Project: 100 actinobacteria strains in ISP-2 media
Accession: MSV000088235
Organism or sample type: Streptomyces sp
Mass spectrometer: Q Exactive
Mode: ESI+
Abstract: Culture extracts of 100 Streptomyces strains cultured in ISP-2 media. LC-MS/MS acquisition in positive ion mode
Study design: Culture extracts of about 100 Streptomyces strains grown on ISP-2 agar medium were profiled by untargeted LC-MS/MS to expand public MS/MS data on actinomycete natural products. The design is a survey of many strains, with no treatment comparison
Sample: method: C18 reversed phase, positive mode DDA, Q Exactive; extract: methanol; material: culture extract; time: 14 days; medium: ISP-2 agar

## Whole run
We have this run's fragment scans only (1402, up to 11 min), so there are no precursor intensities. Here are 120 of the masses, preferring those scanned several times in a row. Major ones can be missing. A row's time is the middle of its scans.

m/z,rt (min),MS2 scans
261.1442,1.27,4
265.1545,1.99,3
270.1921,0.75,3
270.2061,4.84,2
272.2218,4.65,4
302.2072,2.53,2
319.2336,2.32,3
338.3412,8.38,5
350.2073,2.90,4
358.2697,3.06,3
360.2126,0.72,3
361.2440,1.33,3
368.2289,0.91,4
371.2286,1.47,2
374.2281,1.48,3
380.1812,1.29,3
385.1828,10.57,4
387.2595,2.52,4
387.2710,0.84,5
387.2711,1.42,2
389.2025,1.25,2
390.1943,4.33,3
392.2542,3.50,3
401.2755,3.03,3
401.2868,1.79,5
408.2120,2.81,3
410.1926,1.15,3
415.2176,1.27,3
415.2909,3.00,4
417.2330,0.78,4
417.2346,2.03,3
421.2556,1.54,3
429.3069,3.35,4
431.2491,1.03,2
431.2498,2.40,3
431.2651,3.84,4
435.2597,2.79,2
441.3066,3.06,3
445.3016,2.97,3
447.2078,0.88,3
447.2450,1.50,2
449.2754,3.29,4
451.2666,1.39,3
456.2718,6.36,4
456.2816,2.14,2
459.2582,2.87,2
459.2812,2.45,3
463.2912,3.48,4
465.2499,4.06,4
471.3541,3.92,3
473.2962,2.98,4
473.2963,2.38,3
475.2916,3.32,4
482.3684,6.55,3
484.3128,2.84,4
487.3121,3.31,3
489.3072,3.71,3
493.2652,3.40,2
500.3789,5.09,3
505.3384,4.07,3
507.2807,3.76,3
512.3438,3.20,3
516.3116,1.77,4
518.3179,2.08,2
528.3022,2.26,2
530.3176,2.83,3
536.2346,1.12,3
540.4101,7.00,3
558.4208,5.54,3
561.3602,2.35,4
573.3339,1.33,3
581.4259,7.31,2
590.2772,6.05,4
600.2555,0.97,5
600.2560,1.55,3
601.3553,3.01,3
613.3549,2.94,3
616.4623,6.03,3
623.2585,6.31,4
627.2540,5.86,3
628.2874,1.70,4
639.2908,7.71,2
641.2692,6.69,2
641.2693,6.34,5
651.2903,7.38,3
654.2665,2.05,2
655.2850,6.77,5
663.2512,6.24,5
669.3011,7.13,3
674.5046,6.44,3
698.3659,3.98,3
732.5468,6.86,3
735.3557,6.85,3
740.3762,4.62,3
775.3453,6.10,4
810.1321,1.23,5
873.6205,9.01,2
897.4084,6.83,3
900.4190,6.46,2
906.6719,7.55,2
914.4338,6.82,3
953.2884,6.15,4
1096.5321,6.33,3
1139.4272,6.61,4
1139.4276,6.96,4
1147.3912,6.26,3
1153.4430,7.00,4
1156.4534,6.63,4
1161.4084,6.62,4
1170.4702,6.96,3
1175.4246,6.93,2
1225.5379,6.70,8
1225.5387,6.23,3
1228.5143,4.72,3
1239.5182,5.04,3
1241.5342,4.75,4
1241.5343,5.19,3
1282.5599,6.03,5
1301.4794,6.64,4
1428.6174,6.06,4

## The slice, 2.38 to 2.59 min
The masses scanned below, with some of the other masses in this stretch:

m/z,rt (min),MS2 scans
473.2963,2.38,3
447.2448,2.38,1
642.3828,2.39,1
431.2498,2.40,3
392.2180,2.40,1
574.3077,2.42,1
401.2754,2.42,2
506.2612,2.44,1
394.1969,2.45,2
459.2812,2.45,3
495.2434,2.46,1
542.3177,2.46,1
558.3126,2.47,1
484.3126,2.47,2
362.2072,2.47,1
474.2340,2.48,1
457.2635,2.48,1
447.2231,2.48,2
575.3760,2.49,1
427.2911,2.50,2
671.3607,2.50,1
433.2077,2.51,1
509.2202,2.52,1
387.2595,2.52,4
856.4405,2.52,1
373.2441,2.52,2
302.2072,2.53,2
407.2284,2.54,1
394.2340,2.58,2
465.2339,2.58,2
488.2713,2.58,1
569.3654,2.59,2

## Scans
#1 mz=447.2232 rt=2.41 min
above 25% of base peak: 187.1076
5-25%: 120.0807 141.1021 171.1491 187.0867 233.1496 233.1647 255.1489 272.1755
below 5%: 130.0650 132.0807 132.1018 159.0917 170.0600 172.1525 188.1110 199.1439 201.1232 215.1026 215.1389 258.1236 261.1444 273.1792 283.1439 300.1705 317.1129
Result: Ion C22H31N4O6+, likely [M+H]+ of C22H30N4O6; structure open. This scan alone may not settle the call. Estimated probability 0.79.
Structure candidates for C22H30N4O6 [M+H]+, most likely first: NC(CO)C(=O)N1CCCC1C(=O)N1CCCC1C(=O)NC(Cc1ccccc1)C(=O)O (in silico), p=0.11; something else, p=0.89
Peaks: 120.0807: C8H10N+; 141.1021: C7H13N2O+; 159.0917: C10H11N2+; 171.1491: C9H19N2O+; 187.0867: C11H11N2O+; 187.1076: C8H15N2O3+; 215.1026: C9H15N2O4+; 233.1496: C10H21N2O4+; 233.1647: C14H21N2O+; 255.1489: C16H19N2O+; 258.1236: C14H16N3O2+; 272.1755: C16H22N3O+; 300.1705: C17H22N3O2+

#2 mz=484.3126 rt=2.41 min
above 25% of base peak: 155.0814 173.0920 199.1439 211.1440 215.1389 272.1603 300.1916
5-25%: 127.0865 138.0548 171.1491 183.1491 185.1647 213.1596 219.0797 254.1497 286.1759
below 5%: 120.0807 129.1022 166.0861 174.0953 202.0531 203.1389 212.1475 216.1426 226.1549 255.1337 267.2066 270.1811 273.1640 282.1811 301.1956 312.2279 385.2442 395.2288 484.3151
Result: Ion C23H42N5O6+, likely [M+H]+ of C23H41N5O6; structure open. This scan alone may not settle the call. Estimated probability 0.74.
Peaks: 127.0865: C6H11N2O+; 138.0548: C7H8NO2+; 155.0814: C7H11N2O2+; 171.1491: C9H19N2O+; 173.0920: C7H13N2O3+; 183.1491: C10H19N2O+; 185.1647: C10H21N2O+; 199.1439: C10H19N2O2+; 203.1389: C9H19N2O3+; 211.1440: C11H19N2O2+; 213.1596: C11H21N2O2+; 215.1389: C10H19N2O3+; 219.0797: C16H11O+; 226.1549: C11H20N3O2+; 254.1497: C12H20N3O3+; 272.1603: C12H22N3O4+; 282.1811: C14H24N3O3+; 286.1759: C13H24N3O4+; 300.1916: C14H26N3O4+; 395.2288: C19H31N4O5+ (loss of C4H11NO); 484.3151: C23H42N5O6+ (precursor)

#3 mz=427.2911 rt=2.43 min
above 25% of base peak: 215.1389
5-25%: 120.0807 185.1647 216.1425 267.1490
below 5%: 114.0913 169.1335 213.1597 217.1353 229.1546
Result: Ion C21H39N4O5+, likely [M+H]+ of C21H38N4O5; structure open. Estimated probability 0.96. Likely class: Polypeptides.
Peaks: 120.0807: C8H10N+; 185.1647: C10H21N2O+; 215.1389: C10H19N2O3+

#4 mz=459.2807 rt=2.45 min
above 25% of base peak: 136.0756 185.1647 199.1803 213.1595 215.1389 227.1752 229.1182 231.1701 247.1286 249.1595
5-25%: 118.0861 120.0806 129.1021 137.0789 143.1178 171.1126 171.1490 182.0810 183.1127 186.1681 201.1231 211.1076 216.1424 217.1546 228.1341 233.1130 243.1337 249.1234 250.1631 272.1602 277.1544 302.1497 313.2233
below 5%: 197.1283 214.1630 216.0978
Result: Ion C21H39N4O7+, likely [M+H]+ of C21H38N4O7; structure open. Estimated probability 0.98.
Peaks: 118.0861: C5H12NO2+; 120.0806: C8H10N+; 129.1021: C6H13N2O+; 136.0756: C8H10NO+; 143.1178: C7H15N2O+; 171.1126: C8H15N2O2+; 171.1490: C9H19N2O+; 182.0810: C9H12NO3+; 183.1127: C9H15N2O2+; 185.1647: C10H21N2O+; 197.1283: C10H17N2O2+; 199.1803: C11H23N2O+; 201.1231: C9H17N2O3+; 211.1076: C10H15N2O3+; 213.1595: C11H21N2O2+; 215.1389: C10H19N2O3+; 216.0978: C8H14N3O4+; 217.1546: C10H21N2O3+; 227.1752: C12H23N2O2+; 228.1341: C10H18N3O3+; 229.1182: C10H17N2O4+; 231.1701: C11H23N2O3+; 233.1130: C9H17N2O5+; 243.1337: C11H19N2O4+; 247.1286: C10H19N2O5+; 249.1234: C13H17N2O3+; 249.1595: C14H21N2O2+; 272.1602: C12H22N3O4+; 313.2233: C15H29N4O3+

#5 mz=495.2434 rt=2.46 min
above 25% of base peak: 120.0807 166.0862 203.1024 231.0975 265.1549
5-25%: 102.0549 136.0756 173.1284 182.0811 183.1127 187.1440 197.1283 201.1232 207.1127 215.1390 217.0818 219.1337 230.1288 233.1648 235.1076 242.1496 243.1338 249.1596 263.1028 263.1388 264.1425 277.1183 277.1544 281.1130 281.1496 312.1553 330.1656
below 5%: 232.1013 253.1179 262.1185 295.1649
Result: Low-mass fragments fit 120.0807 C8H10N+, 102.0549 C4H8NO2+. Often a marker: 120.0807 (phenylalanine immonium); isomers are possible. Formula: undetermined. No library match.

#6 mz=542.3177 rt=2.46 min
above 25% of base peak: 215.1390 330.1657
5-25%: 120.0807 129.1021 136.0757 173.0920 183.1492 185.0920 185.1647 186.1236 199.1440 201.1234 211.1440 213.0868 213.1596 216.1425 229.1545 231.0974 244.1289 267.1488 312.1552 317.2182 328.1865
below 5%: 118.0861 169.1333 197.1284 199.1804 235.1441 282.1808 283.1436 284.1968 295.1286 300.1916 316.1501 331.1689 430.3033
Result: Ion C25H44N5O8+, likely [M+H]+ of C25H43N5O8; structure open. Estimated probability 0.80.
Structure candidates for C25H43N5O8 [M+H]+, most likely first: CC(C)CC(N)C(=O)NC(CC(=O)O)C(=O)NC(C(=O)N1CCCC1C(=O)NC(C(=O)O)C(C)C)C(C)C, p=0.29; CC(C)C(NC(=O)C1CCCN1C(=O)C(NC(=O)C(NC(=O)C(N)CCC(=O)O)C(C)C)C(C)C)C(=O)O, p=0.11; CC(C)C(NC(=O)C1CCCN1C(=O)C(NC(=O)C(NC(=O)CCC(N)C(=O)O)C(C)C)C(C)C)C(=O)O (in silico), p=0.03; something else, p=0.57
Peaks: 120.0807: C8H10N+; 129.1021: C6H13N2O+; 136.0757: C8H10NO+; 173.0920: C7H13N2O3+; 183.1492: C10H19N2O+; 185.0920: C8H13N2O3+; 185.1647: C10H21N2O+; 186.1236: C8H16N3O2+; 199.1440: C10H19N2O2+; 199.1804: C11H23N2O+; 201.1234: C9H17N2O3+; 211.1440: C11H19N2O2+; 213.0868: C9H13N2O4+; 213.1596: C11H21N2O2+; 215.1390: C10H19N2O3+; 229.1545: C11H21N2O3+; 231.0974: C9H15N2O5+; 244.1289: C10H18N3O4+; 267.1488: C17H19N2O+; 284.1968: C14H26N3O3+; 295.1286: C14H19N2O5+; 300.1916: C14H26N3O4+; 312.1552: C14H22N3O5+; 317.2182: C14H29N4O4+; 328.1865: C15H26N3O5+; 330.1657: C14H24N3O6+

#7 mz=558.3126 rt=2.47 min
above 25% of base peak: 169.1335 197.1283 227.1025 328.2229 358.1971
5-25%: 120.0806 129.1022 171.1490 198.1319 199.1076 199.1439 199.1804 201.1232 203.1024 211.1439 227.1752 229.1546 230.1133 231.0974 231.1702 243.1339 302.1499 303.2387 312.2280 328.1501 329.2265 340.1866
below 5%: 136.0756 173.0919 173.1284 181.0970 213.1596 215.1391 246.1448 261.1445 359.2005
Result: Tentative composition C25H44N5O9+. Estimated probability 0.78.
Peaks: 120.0806: C8H10N+; 129.1022: C6H13N2O+; 136.0756: C8H10NO+; 169.1335: C9H17N2O+; 171.1490: C9H19N2O+; 173.0919: C7H13N2O3+; 173.1284: C8H17N2O2+; 181.0970: C9H13N2O2+; 197.1283: C10H17N2O2+; 199.1076: C9H15N2O3+; 199.1439: C10H19N2O2+; 199.1804: C11H23N2O+; 201.1232: C9H17N2O3+; 203.1024: C8H15N2O4+; 211.1439: C11H19N2O2+; 213.1596: C11H21N2O2+; 215.1391: C10H19N2O3+; 227.1025: C10H15N2O4+; 227.1752: C12H23N2O2+; 229.1546: C11H21N2O3+; 230.1133: C9H16N3O4+; 231.0974: C9H15N2O5+; 231.1702: C11H23N2O3+; 243.1339: C11H19N2O4+; 246.1448: C10H20N3O4+; 261.1445: C11H21N2O5+; 302.1499: C16H20N3O3+; 303.2387: C14H31N4O3+; 312.2280: C16H30N3O3+; 328.1501: C14H22N3O6+; 328.2229: C16H30N3O4+; 340.1866: C16H26N3O5+; 358.1971: C16H28N3O6+

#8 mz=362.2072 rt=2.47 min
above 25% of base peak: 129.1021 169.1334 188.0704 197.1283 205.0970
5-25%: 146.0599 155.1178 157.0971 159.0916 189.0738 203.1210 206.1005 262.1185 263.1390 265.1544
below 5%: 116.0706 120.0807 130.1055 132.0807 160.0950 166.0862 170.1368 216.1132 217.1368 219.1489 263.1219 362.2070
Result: Tentatively Pro-Val-Phe, CC(C)C(NC(=O)C1CCCN1)C(=O)NC(Cc1ccccc1)C(=O)O or a related isomer (C19H27N3O4, [M+H]+). Estimated probability 0.52.
Structure candidates for C19H27N3O4 [M+H]+, most likely first: Pro-Val-Phe, CC(C)C(NC(=O)C1CCCN1)C(=O)NC(Cc1ccccc1)C(=O)O, p=0.40; something else, p=0.60
Peaks: 129.1021: C6H13N2O+; 146.0599: C9H8NO+; 155.1178: C8H15N2O+; 157.0971: C7H13N2O2+; 159.0916: C10H11N2+; 169.1334: C9H17N2O+; 188.0704: C11H10NO2+; 197.1283: C10H17N2O2+; 205.0970: C11H13N2O2+; 262.1185: C13H16N3O3+; 263.1390: C14H19N2O3+ (loss of C5H9NO); 265.1544: C14H21N2O3+ (loss of C5H7NO); 362.2070: C19H28N3O4+ (precursor)

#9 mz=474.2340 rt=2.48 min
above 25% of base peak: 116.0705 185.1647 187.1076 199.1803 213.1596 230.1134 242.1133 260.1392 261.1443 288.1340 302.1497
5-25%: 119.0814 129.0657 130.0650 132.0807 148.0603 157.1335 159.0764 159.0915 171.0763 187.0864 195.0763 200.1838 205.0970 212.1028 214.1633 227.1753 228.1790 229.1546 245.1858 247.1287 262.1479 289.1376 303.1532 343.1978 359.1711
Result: Ion C23H32N5O6+, likely [M+H]+ of C23H31N5O6; structure open. Estimated probability 0.71.
Peaks: 116.0705: C5H10NO2+; 119.0814: C4H11N2O2+; 129.0657: C5H9N2O2+; 130.0650: C9H8N+; 132.0807: C9H10N+; 148.0603: C5H10NO4+; 157.1335: C8H17N2O+; 159.0764: C6H11N2O3+; 159.0915: C10H11N2+; 171.0763: C7H11N2O3+; 185.1647: C10H21N2O+; 187.0864: C11H11N2O+; 187.1076: C8H15N2O3+; 195.0763: C9H11N2O3+; 199.1803: C11H23N2O+; 205.0970: C11H13N2O2+; 212.1028: C9H14N3O3+; 213.1596: C11H21N2O2+; 227.1753: C12H23N2O2+; 229.1546: C11H21N2O3+; 230.1134: C9H16N3O4+; 242.1133: C10H16N3O4+; 245.1858: C12H25N2O3+; 247.1287: C10H19N2O5+; 260.1392: C14H18N3O2+; 261.1443: C11H21N2O5+; 288.1340: C15H18N3O3+; 302.1497: C16H20N3O3+; 343.1978: C15H27N4O5+; 359.1711: C18H23N4O4+

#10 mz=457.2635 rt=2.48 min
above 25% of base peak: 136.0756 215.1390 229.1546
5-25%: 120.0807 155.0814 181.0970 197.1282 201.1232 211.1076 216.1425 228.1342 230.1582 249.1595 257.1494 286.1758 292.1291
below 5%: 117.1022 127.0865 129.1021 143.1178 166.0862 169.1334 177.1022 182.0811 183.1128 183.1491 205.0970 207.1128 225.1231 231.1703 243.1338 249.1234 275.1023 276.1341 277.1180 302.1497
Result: Ion C21H37N4O7+, likely [M+H]+ of C21H36N4O7; structure open. Estimated probability 0.94.
Peaks: 120.0807: C8H10N+; 136.0756: C8H10NO+; 155.0814: C7H11N2O2+; 169.1334: C9H17N2O+; 181.0970: C9H13N2O2+; 183.1128: C9H15N2O2+; 197.1282: C10H17N2O2+; 201.1232: C9H17N2O3+; 211.1076: C10H15N2O3+; 215.1390: C10H19N2O3+; 228.1342: C10H18N3O3+; 229.1546: C11H21N2O3+; 249.1595: C14H21N2O2+; 257.1494: C12H21N2O4+; 286.1758: C13H24N3O4+

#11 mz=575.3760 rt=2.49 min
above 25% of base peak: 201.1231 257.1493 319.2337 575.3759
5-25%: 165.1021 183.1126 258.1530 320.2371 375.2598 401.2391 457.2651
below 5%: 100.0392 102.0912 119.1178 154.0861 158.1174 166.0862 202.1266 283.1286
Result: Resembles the [M+H]+ spectrum of deferoxamine (CC(=O)N(O)CCCCCNC(=O)CCC(=O)N(O)CCCCCNC(=O)CCC(=O)N(O)CCCCCN, m/z 561.3606); the precursor differs by +CH2. So [M+H]+ of C26H50N6O8. Likely change: one more CH2 (methylated form or homolog). The link is tentative.
Peaks: 100.0392: C4H6NO2+; 102.0912: C5H12NO+; 119.1178: C5H15N2O+; 154.0861: C8H12NO2+; 158.1174: C8H16NO2+; 165.1021: C9H13N2O+; 166.0862: C9H12NO2+; 183.1126: C9H15N2O2+; 201.1231: C9H17N2O3+; 257.1493: C12H21N2O4+; 283.1286: C13H19N2O5+; 319.2337: C14H31N4O4+; 375.2598: C17H35N4O5+; 401.2391: C18H33N4O6+; 457.2651: C21H37N4O7+; 575.3759: C26H51N6O8+ (precursor)

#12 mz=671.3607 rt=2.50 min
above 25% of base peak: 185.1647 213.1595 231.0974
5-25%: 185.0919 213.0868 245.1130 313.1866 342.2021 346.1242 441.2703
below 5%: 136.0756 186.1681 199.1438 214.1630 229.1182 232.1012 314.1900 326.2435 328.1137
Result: Ion C30H51N6O11+, likely [M+H]+ of C30H50N6O11; structure open. Estimated probability 1.00.
Peaks: 185.0919: C8H13N2O3+; 185.1647: C10H21N2O+; 213.0868: C9H13N2O4+; 213.1595: C11H21N2O2+; 231.0974: C9H15N2O5+; 245.1130: C10H17N2O5+; 326.2435: C17H32N3O3+; 342.2021: C16H28N3O5+

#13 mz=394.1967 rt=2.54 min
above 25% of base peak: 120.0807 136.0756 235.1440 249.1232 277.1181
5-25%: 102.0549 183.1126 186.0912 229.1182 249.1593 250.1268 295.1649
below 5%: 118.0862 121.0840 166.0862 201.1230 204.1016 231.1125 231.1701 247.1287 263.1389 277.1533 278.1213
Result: Ion C19H28N3O6+, likely [M+H]+ of C19H27N3O6; structure open. Estimated probability 0.95.
Structure candidates for C19H27N3O6 [M+H]+, most likely first: Phe-Glu-Val, CC(C)C(NC(=O)C(CCC(=O)O)NC(=O)C(N)Cc1ccccc1)C(=O)O, p=0.24; Glu-Phe-Val, CC(C)C(NC(=O)C(Cc1ccccc1)NC(=O)C(N)CCC(=O)O)C(=O)O, p=0.08; something else, p=0.68
Peaks: 102.0549: C4H8NO2+; 120.0807: C8H10N+; 136.0756: C8H10NO+; 183.1126: C9H15N2O2+; 186.0912: C12H12NO+; 229.1182: C10H17N2O4+; 235.1440: C13H19N2O2+; 249.1232: C13H17N2O3+; 249.1593: C14H21N2O2+; 277.1181: C14H17N2O4+; 295.1649: C15H23N2O4+ (loss of C4H5NO2)

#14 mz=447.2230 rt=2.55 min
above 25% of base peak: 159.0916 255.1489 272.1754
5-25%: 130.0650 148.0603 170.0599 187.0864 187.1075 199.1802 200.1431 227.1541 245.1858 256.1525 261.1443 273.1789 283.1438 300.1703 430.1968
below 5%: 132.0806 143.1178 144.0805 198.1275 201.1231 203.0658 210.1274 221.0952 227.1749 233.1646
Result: Tentatively CC(C)CC(NC(=O)C(N)Cc1c[nH]c2ccccc12)C(=O)NC(CCC(=O)O)C(=O)O or a related isomer (C22H30N4O6, [M+H]+). Estimated probability 0.52. Likely class: Polypeptides.
Structure candidates for C22H30N4O6 [M+H]+, most likely first: CC(C)CC(NC(=O)C(N)Cc1c[nH]c2ccccc12)C(=O)NC(CCC(=O)O)C(=O)O, p=0.26; CCC(C)C(NC(=O)C(N)Cc1c[nH]c2ccccc12)C(=O)NC(CCC(=O)O)C(=O)O, p=0.07; something else, p=0.67
Peaks: 130.0650: C9H8N+; 132.0806: C9H10N+; 148.0603: C5H10NO4+; 159.0916: C10H11N2+; 170.0599: C11H8NO+; 187.0864: C11H11N2O+; 187.1075: C8H15N2O3+; 199.1802: C11H23N2O+; 200.1431: C14H18N+; 227.1541: C15H19N2+; 245.1858: C12H25N2O3+; 255.1489: C16H19N2O+; 261.1443: C11H21N2O5+; 272.1754: C16H22N3O+; 283.1438: C17H19N2O2+; 300.1703: C17H22N3O2+; 430.1968: C22H28N3O6+ (loss of NH3)

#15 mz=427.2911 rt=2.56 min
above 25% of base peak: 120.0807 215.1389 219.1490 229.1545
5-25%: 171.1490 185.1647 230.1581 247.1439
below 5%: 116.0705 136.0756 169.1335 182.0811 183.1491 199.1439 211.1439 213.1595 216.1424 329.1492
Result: Ion C21H39N4O5+, likely [M+H]+ of C21H38N4O5; structure open. Estimated probability 0.87.
Structure candidates for C21H38N4O5 [M+H]+, most likely first: CCC(C)C(NC(=O)C(N)C(C)C)C(=O)N1CCCC1C(=O)NC(C(=O)O)C(C)C (in silico), p=0.06; CC(C)CC(NC(=O)C(N)C(C)C)C(=O)N1CCCC1C(=O)NC(C(=O)O)C(C)C, p=0.06; something else, p=0.88
Peaks: 120.0807: C8H10N+; 171.1490: C9H19N2O+; 183.1491: C10H19N2O+; 185.1647: C10H21N2O+; 215.1389: C10H19N2O3+; 219.1490: C13H19N2O+; 229.1545: C11H21N2O3+

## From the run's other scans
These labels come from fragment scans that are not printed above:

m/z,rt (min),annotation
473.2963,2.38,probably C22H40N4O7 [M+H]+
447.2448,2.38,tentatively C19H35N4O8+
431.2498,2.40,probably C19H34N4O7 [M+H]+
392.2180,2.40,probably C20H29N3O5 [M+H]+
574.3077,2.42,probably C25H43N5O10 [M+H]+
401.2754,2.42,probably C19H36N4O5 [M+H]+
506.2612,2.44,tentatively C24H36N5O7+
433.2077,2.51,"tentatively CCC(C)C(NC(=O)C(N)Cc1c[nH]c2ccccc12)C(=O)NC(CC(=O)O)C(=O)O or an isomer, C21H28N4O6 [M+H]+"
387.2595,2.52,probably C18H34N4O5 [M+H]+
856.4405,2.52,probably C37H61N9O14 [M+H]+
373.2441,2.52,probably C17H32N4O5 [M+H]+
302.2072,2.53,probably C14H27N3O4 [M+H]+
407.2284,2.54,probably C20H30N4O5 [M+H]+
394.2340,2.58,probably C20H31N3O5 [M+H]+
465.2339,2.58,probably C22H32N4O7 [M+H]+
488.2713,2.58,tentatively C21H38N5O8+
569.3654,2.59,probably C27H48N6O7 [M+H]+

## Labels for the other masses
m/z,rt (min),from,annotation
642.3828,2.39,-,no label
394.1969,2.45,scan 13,probably C19H27N3O6 [M+H]+
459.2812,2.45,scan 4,probably C21H38N4O7 [M+H]+
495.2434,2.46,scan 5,no label
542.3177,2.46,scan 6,probably C25H43N5O8 [M+H]+
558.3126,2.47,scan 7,tentatively C25H44N5O9+
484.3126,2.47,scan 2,probably C23H41N5O6 [M+H]+
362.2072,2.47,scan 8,"tentatively Pro-Val-Phe or an isomer, C19H27N3O4 [M+H]+"
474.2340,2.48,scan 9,probably C23H31N5O6 [M+H]+
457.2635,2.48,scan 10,probably C21H36N4O7 [M+H]+
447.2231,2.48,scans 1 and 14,"tentatively CC(C)CC(NC(=O)C(N)Cc1c[nH]c2ccccc12)C(=O)NC(CCC(=O)O)C(=O)O or an isomer, C22H30N4O6 [M+H]+"
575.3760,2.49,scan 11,probably C26H50N6O8 [M+H]+
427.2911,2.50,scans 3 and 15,probably C21H38N4O5 [M+H]+
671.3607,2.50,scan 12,probably C30H50N6O11 [M+H]+
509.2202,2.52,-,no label